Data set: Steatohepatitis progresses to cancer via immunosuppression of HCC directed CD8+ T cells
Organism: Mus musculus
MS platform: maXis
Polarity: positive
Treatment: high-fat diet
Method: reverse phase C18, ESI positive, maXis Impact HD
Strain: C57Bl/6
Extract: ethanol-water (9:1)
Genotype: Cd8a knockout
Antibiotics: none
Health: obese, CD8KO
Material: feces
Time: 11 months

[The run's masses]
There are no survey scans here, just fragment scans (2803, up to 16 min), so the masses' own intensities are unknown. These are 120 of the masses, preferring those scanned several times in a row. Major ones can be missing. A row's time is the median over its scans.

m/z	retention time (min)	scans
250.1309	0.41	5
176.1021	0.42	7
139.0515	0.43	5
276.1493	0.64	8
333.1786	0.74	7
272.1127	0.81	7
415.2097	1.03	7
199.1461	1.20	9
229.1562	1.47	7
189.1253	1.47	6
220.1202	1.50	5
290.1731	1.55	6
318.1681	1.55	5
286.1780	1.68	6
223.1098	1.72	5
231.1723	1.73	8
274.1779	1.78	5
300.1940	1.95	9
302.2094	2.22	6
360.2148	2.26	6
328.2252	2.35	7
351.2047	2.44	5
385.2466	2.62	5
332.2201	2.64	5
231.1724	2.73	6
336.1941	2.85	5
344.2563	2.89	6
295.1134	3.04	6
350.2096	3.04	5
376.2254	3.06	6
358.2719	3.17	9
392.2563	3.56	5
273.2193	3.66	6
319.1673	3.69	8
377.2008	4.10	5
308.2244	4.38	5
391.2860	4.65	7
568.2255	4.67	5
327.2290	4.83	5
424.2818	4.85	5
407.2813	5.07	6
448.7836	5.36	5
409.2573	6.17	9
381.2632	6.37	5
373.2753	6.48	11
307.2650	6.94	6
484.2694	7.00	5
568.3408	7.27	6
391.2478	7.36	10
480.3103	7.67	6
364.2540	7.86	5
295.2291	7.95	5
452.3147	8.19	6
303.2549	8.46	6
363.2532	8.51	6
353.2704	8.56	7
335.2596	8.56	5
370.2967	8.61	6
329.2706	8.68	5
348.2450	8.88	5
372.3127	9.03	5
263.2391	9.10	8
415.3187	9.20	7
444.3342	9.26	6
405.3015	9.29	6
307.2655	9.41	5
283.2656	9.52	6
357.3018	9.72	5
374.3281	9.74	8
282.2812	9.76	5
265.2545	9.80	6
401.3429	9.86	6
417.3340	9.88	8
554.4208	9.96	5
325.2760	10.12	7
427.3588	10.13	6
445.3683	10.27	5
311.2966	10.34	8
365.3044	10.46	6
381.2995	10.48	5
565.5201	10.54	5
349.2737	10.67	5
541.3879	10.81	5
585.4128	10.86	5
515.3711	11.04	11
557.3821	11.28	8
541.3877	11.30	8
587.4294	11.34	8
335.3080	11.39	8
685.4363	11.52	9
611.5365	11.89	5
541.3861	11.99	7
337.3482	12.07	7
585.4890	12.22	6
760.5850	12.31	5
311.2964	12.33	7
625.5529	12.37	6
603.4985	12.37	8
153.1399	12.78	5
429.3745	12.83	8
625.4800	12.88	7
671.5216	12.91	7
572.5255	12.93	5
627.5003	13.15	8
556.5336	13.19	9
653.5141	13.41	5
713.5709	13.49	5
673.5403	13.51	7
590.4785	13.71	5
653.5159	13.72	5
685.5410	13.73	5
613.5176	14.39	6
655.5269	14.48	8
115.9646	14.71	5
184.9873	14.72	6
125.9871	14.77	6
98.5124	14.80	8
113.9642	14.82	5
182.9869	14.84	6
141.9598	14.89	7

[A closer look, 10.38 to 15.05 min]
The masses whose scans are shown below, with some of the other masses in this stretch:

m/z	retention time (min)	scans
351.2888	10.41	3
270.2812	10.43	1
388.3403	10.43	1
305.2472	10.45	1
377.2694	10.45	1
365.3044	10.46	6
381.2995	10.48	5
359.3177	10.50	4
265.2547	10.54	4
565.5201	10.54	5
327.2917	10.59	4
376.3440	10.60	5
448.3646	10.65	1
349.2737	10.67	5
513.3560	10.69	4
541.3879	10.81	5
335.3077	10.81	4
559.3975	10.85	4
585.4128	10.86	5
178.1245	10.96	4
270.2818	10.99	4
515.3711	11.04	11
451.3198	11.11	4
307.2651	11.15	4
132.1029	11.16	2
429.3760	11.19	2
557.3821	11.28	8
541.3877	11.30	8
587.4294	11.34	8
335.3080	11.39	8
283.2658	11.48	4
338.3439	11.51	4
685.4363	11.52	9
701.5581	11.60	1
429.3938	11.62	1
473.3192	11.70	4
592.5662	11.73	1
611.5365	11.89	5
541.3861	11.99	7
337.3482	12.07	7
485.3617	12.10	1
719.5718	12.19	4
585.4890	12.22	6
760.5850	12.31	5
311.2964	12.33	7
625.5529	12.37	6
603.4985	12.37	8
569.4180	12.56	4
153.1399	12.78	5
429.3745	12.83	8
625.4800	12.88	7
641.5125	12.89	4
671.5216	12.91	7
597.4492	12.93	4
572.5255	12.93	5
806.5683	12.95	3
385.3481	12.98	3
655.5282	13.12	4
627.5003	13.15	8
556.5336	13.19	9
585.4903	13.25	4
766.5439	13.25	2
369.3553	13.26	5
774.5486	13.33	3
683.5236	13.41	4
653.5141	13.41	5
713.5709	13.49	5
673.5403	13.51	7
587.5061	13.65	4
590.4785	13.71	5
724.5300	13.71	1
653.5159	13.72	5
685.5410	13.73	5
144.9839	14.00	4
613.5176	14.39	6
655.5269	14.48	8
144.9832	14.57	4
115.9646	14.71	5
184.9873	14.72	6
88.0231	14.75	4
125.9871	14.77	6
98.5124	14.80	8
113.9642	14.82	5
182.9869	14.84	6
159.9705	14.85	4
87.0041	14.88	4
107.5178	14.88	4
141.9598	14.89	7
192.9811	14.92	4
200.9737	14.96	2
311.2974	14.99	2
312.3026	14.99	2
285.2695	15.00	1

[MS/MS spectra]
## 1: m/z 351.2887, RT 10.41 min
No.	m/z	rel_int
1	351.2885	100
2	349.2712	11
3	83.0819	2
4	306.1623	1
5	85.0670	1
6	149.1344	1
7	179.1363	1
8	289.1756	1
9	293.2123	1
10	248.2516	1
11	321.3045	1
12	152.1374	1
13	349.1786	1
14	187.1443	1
Ion formula C20H40NaO3+; adduct and structure open. Another ion of the same compound would help confirm this.

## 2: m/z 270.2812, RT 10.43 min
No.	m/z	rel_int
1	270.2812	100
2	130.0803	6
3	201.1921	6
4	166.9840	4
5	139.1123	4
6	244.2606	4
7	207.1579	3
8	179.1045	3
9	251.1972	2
Tentative composition C17H36NO+. This scan alone may not settle the call.

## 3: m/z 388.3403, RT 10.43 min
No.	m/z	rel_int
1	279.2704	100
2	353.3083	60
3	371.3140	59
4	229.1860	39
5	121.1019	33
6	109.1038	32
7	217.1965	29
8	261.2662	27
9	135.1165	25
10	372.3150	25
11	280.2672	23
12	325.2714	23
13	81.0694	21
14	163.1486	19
Losses from the precursor: NH3 to 371.3140. By mass alone: 121.1019 C9H13+. Formula: undetermined. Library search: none.

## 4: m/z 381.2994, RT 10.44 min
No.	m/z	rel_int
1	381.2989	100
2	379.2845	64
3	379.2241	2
Tentative composition C21H42NaO4+.

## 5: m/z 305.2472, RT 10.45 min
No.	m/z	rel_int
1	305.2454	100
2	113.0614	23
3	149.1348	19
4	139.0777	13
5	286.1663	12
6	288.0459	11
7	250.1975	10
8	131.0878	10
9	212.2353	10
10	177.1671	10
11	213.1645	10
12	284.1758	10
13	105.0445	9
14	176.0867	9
By mass alone: 113.0614 C6H9O2+. Formula: undetermined. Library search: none.

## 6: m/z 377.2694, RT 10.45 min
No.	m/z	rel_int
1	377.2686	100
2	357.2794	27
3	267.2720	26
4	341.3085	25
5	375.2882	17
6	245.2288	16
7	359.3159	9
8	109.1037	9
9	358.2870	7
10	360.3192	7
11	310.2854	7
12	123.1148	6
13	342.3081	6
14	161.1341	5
Losses from the precursor: C5H8O4 to 245.2288. By mass alone: 161.1341 C12H17+. Formula: undetermined. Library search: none.

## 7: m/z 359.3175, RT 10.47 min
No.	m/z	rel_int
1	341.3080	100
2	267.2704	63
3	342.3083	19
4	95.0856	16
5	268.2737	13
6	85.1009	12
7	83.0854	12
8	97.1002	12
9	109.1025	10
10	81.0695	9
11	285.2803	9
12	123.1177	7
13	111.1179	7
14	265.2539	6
Level 3: C21H42O4 | [M+H]+ | MG 18:0 or isomer. Branching and the place of the chain on the backbone are not determined.
Annotated peaks:
- 81.0695: C6H9+
- 83.0854: C6H11+
- 85.1009: C6H13+
- 95.0856: C7H11+
- 109.1025: C8H13+
- 111.1179: C8H15+
- 123.1177: C9H15+
- 267.2704: C18H35O+ (C3H8O3 lost)
- 285.2803: C18H37O2+ (C3H6O2 lost)
- 341.3080: C21H41O3+ (H2O lost)

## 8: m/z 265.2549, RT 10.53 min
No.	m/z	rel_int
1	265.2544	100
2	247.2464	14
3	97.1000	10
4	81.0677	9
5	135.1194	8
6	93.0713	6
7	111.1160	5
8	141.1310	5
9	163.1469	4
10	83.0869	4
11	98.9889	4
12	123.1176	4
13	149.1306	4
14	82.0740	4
Ion formula C18H33O+; adduct and structure open.

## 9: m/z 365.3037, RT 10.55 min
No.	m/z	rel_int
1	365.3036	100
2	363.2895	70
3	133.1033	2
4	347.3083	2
Ion formula C21H42NaO3+; adduct and structure open. Another ion of the same compound would help confirm this.

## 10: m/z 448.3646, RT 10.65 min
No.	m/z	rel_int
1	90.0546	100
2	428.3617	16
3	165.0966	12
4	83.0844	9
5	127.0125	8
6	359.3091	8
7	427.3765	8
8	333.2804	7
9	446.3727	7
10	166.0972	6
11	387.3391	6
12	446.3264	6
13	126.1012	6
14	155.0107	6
By mass alone: 90.0546 C3H8NO2+. Tentative formulas, best first: C24H50NO6+, score 0.20. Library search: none.

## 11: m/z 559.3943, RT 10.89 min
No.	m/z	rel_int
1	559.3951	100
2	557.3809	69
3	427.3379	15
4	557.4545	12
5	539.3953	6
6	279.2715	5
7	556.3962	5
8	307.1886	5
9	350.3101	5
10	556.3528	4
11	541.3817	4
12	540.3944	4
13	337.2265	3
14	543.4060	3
Tentative formulas, best first: C29H55N2O8+, score 0.20. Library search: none.

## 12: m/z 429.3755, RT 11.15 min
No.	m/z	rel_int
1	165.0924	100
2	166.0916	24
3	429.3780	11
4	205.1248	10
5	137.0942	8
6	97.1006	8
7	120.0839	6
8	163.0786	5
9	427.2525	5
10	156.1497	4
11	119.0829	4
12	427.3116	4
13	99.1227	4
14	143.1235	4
Ion formula C29H49O2+; adduct and structure open. This scan alone may not settle the call.
Annotated peaks:
- 97.1006: C7H13+
- 165.0924: C10H13O2+
- 205.1248: C13H17O2+
- 429.3780: precursor

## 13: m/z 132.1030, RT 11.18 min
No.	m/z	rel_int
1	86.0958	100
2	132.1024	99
[M+H]+ of C6H13NO2; a weak lead is Leucine, CC(C)CC(N)C(=O)O or something close to it. Class: Carboxylic acids and derivatives.
Annotated peaks:
- 86.0958: C5H12N+ (CH2O2 lost)
- 132.1024: precursor

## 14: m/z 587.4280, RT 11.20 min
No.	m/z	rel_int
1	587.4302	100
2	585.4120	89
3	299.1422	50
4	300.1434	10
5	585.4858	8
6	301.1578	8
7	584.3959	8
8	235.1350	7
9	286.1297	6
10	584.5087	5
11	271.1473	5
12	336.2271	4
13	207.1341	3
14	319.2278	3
Tentative composition C36H59O6+. This scan alone may not settle the call.

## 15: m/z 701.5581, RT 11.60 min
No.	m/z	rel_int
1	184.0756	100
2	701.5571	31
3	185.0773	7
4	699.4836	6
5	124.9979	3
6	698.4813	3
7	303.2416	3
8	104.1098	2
Lipid SM 34:2;O2 (C39H77N2O6P, [M+H]+); chains and positions are not fixed.

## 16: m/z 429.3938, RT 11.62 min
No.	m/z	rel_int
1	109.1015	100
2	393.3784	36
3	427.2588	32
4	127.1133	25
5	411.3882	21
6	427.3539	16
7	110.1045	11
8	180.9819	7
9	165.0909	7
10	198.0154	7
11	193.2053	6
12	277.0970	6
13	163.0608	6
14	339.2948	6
Tentative composition C26H53O4+.
Annotated peaks:
- 109.1015: C8H13+
- 127.1133: C8H15O+
- 411.3882: C26H51O3+ (H2O lost)

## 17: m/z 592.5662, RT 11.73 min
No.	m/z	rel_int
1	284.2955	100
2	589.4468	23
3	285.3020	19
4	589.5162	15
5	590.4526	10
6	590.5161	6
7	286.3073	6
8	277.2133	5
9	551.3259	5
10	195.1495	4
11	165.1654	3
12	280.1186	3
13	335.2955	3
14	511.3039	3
Tentative formulas, best first: C38H74NO3+, score 0.29. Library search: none.

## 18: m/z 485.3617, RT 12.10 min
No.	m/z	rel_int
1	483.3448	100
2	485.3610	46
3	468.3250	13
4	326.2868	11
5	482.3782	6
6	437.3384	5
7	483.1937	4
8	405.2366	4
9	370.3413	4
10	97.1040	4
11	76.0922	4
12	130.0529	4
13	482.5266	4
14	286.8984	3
Tentative formulas, best first: C26H49N2O6+, score 0.13. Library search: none.

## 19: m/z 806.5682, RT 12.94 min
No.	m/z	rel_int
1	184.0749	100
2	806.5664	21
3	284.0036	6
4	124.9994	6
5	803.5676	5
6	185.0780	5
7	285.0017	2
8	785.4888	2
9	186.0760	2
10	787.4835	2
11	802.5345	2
C46H81NO8P+; most likely C46H80NO8P as [M+H]+. No structure assigned. Class: Glycerophospholipids.
Annotated peaks:
- 124.9994: C2H6O4P+
- 184.0749: C5H15NO4P+
- 806.5664: precursor

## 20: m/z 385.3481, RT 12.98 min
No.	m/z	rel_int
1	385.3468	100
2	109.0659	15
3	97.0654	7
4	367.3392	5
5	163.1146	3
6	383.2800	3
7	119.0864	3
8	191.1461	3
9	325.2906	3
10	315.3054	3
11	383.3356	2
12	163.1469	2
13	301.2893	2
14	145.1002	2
Ion formula C27H45O+; adduct and structure open. Class: Steroids and steroid derivatives.
Annotated peaks:
- 97.0654: C6H9O+
- 109.0659: C7H9O+
- 119.0864: C9H11+
- 301.2893: C22H37+ (C5H8O lost)
- 315.3054: C23H39+ (C4H6O lost)
- 325.2906: C24H37+ (C3H8O lost)
- 367.3392: C27H43+ (H2O lost)
- 385.3468: precursor

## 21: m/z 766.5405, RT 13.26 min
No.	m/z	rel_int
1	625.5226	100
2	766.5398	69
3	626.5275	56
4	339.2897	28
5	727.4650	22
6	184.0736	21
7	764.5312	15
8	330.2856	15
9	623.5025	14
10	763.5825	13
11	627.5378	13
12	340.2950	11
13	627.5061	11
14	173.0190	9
Ion formula C43H77NO8P+; adduct and structure open. Class: Glycerophospholipids.
Annotated peaks:
- 184.0736: C5H15NO4P+
- 339.2897: C21H39O3+
- 625.5226: C41H69O4+
- 626.5275: C37H73NO4P+
- 627.5061: C40H67O5+
- 627.5378: C41H71O4+
- 766.5398: precursor

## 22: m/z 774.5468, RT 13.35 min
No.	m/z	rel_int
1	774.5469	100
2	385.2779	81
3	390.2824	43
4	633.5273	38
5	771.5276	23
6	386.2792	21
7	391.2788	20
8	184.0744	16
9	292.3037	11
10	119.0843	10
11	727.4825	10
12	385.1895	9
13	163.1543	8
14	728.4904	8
Ion formula C45H77NO7P+; adduct and structure open. Class: Glycerophospholipids.
Annotated peaks:
- 184.0744: C5H15NO4P+
- 292.3037: C20H38N+
- 385.2779: C25H37O3+
- 390.2824: C27H36NO+
- 633.5273: C43H69O3+
- 774.5469: precursor

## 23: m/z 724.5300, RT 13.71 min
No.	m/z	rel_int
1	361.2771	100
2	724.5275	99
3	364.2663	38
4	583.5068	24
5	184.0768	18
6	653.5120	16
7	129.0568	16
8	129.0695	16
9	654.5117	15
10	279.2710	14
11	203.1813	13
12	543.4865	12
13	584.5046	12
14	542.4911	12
Ion formula C41H75NO7P+; adduct and structure open. Class: Glycerophospholipids.
Annotated peaks:
- 129.0695: C10H9+
- 184.0768: C12H10NO+
- 203.1813: C15H23+
- 279.2710: C19H35O+
- 361.2771: C23H37O3+
- 364.2663: C25H34NO+
- 584.5046: C38H66NO3+
- 724.5275: precursor

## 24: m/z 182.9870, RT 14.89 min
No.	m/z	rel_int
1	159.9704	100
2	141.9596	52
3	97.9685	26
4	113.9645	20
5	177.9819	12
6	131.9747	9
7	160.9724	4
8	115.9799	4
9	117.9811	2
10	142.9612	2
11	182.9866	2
Likely inorganic or metal-containing ion.

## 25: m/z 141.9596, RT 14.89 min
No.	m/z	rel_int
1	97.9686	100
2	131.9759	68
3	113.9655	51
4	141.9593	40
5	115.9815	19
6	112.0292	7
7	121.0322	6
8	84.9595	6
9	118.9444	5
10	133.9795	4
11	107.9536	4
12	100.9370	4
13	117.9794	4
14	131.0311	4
Likely inorganic or metal-containing ion.

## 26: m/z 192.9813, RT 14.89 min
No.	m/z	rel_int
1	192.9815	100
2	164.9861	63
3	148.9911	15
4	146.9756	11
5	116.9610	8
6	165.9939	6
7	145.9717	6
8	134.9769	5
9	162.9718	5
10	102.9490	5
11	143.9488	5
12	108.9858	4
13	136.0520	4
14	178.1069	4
Tentative composition C5H5O6S+.
Annotated peaks:
- 146.9756: C4H3O4S+ (CH2O2 lost)
- 148.9911: C4H5O4S+ (CO2 lost)
- 162.9718: C4H3O5S+ (CH2O lost)
- 164.9861: C4H5O5S+ (CO lost)
- 192.9815: precursor

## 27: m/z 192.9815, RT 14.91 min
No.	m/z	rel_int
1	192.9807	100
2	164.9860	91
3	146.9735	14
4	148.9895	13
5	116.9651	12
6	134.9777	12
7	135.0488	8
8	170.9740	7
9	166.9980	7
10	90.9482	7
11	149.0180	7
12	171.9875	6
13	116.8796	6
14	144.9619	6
Tentative composition C5H5O6S+. This scan alone may not settle the call.
Annotated peaks:
- 116.9651: C3HO3S+ (C2H4O3 lost)
- 164.9860: C4H5O5S+ (CO lost)
- 192.9807: precursor

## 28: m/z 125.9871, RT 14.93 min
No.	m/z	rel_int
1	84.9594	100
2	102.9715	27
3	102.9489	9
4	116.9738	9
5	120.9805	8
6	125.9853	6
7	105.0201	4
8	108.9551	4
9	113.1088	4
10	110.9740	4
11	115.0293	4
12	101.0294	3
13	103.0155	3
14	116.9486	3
Likely inorganic or metal-containing ion.

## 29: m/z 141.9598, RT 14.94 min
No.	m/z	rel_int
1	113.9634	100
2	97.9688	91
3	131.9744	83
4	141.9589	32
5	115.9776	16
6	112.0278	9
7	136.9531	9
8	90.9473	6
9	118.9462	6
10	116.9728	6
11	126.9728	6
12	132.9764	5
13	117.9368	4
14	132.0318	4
Likely inorganic or metal-containing ion.

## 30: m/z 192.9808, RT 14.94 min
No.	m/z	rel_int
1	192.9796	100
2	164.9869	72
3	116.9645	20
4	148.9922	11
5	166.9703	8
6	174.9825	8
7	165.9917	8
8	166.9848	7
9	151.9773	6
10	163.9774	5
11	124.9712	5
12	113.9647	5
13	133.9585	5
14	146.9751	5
Tentative composition C5H5O6S+. This scan alone may not settle the call.
Annotated peaks:
- 116.9645: C3HO3S+ (C2H4O3 lost)
- 146.9751: C4H3O4S+ (CH2O2 lost)
- 148.9922: C4H5O4S+ (CO2 lost)
- 164.9869: C4H5O5S+ (CO lost)
- 192.9796: precursor

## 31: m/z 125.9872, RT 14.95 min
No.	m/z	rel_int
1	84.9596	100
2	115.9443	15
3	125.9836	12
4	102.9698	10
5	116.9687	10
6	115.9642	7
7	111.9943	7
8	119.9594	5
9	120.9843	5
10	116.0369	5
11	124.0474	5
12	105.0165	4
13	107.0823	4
Probably not a sample metabolite as such: calcium adduct ion, CaC3H4NO2+.

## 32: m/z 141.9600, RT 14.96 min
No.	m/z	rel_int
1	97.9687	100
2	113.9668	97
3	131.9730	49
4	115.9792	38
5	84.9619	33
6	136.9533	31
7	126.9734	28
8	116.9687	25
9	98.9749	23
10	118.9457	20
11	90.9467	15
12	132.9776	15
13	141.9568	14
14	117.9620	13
Likely inorganic or metal-containing ion.

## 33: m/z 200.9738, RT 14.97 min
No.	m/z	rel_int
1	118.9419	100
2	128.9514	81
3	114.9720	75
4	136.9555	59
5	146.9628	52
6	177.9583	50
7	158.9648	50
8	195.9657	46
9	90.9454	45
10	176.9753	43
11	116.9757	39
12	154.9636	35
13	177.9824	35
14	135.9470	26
Likely inorganic or metal-containing ion. This scan alone may not settle the call.

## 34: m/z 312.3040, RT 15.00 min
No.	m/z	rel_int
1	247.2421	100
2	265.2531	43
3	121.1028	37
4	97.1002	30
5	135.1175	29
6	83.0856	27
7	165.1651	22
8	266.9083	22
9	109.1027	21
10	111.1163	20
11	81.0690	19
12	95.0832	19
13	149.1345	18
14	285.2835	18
By mass alone: 165.1651 C12H21+, 111.1163 C8H15+, 109.1027 C8H13+, 83.0856 C6H11+. Tentative formulas, best first: C18H38N3O+, score 0.09. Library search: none.

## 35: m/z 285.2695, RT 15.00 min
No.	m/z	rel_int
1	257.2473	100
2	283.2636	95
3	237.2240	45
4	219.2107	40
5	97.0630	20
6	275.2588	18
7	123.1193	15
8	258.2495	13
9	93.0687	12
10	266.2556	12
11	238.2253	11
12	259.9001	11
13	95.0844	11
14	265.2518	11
Formula: undetermined. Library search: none.

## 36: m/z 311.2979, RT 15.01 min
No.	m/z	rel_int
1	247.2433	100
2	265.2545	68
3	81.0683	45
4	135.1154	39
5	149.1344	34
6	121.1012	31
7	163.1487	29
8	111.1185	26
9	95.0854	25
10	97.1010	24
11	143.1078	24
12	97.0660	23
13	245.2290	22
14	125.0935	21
C20H39O2+; most likely C20H38O2 as [M+H]+. No structure assigned. Class: Fatty Acyls.
Annotated peaks:
- 95.0854: C7H11+
- 97.0660: C6H9O+
- 97.1010: C7H13+
- 111.1185: C8H15+
- 121.1012: C9H13+
- 143.1078: C8H15O2+
- 149.1344: C11H17+
- 163.1487: C12H19+
- 245.2290: C18H29+
- 247.2433: C18H31+
- 265.2545: C18H33O+ (C2H6O lost)

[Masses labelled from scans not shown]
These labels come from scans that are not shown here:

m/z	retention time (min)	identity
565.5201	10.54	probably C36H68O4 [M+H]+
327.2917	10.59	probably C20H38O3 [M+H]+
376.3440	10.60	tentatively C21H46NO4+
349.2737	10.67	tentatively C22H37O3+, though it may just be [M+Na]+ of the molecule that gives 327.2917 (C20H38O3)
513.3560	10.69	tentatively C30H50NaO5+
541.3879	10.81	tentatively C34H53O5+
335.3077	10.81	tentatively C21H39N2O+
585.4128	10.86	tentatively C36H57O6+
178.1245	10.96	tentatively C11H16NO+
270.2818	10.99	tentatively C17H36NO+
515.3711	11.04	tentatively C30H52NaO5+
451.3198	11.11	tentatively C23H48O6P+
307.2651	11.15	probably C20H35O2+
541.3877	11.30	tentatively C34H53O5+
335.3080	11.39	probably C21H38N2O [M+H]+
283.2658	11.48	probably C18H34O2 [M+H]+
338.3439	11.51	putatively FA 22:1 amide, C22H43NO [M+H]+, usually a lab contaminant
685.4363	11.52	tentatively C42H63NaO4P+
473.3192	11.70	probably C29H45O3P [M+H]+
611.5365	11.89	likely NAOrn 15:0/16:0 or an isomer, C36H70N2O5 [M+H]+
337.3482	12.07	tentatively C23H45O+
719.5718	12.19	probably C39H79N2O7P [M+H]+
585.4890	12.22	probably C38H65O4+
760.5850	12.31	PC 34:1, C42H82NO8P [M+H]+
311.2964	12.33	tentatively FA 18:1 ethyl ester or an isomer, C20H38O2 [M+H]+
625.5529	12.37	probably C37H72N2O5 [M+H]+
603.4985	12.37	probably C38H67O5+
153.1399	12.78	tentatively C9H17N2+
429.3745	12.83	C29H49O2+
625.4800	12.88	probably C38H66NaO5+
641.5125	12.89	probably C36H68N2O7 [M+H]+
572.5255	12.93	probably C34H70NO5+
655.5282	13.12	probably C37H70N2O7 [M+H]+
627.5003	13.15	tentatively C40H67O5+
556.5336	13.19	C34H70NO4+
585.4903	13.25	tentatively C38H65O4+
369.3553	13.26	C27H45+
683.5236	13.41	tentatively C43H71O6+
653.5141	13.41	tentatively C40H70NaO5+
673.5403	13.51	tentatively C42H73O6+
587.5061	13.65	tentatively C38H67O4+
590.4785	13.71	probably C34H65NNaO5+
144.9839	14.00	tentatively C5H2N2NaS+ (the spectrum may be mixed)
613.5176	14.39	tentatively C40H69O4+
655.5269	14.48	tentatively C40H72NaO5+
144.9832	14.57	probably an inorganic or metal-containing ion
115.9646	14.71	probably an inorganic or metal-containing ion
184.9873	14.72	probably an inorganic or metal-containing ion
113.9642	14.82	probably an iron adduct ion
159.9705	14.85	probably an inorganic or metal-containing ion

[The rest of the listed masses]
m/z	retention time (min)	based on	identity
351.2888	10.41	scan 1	probably C20H40NaO3+
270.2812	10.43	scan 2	tentatively C17H36NO+
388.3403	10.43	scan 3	unlabelled
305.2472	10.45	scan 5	unlabelled
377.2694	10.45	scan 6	unlabelled
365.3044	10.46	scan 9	probably C21H42NaO3+
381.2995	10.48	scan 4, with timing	probably [M+Na]+ of the molecule that gives 359.3177 (tentatively MG 18:0 or an isomer)
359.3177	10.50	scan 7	tentatively MG 18:0 or an isomer, C21H42O4 [M+H]+
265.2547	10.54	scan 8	probably C18H33O+
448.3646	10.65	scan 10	unlabelled
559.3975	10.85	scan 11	unlabelled
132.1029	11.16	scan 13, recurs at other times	tentatively Leucine or an isomer, C6H13NO2 [M+H]+ (perhaps background, or a peak's tail)
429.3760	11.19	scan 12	probably C29H49O2+
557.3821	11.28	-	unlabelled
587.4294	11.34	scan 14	tentatively C36H59O6+
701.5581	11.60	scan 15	SM 34:2;O2, C39H77N2O6P [M+H]+
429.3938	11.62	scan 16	tentatively C26H53O4+
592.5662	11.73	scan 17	unlabelled
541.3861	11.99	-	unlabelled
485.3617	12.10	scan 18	unlabelled
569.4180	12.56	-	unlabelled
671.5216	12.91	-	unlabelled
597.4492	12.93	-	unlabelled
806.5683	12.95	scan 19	probably C46H80NO8P [M+H]+
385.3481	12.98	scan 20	C27H45O+
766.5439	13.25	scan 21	C43H77NO8P+
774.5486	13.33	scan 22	C45H77NO7P+
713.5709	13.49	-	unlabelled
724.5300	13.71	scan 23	C41H75NO7P+
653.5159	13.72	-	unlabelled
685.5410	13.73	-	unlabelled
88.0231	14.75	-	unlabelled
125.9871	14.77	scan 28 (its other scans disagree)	probably an inorganic or metal-containing ion
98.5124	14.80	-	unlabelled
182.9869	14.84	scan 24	probably an inorganic or metal-containing ion
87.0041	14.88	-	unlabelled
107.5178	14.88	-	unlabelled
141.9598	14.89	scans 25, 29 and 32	probably an inorganic or metal-containing ion
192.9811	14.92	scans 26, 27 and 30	tentatively C5H5O6S+
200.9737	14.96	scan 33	probably an inorganic or metal-containing ion
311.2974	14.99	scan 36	probably C20H38O2 [M+H]+
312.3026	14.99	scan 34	unlabelled
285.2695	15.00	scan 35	unlabelled

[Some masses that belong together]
- At 10.50 min, 2 masses probably come from one molecule, tentatively MG 18:0 or an isomer (C21H42O4): 359.3177 [M+H]+ and 381.2995 [M+Na]+.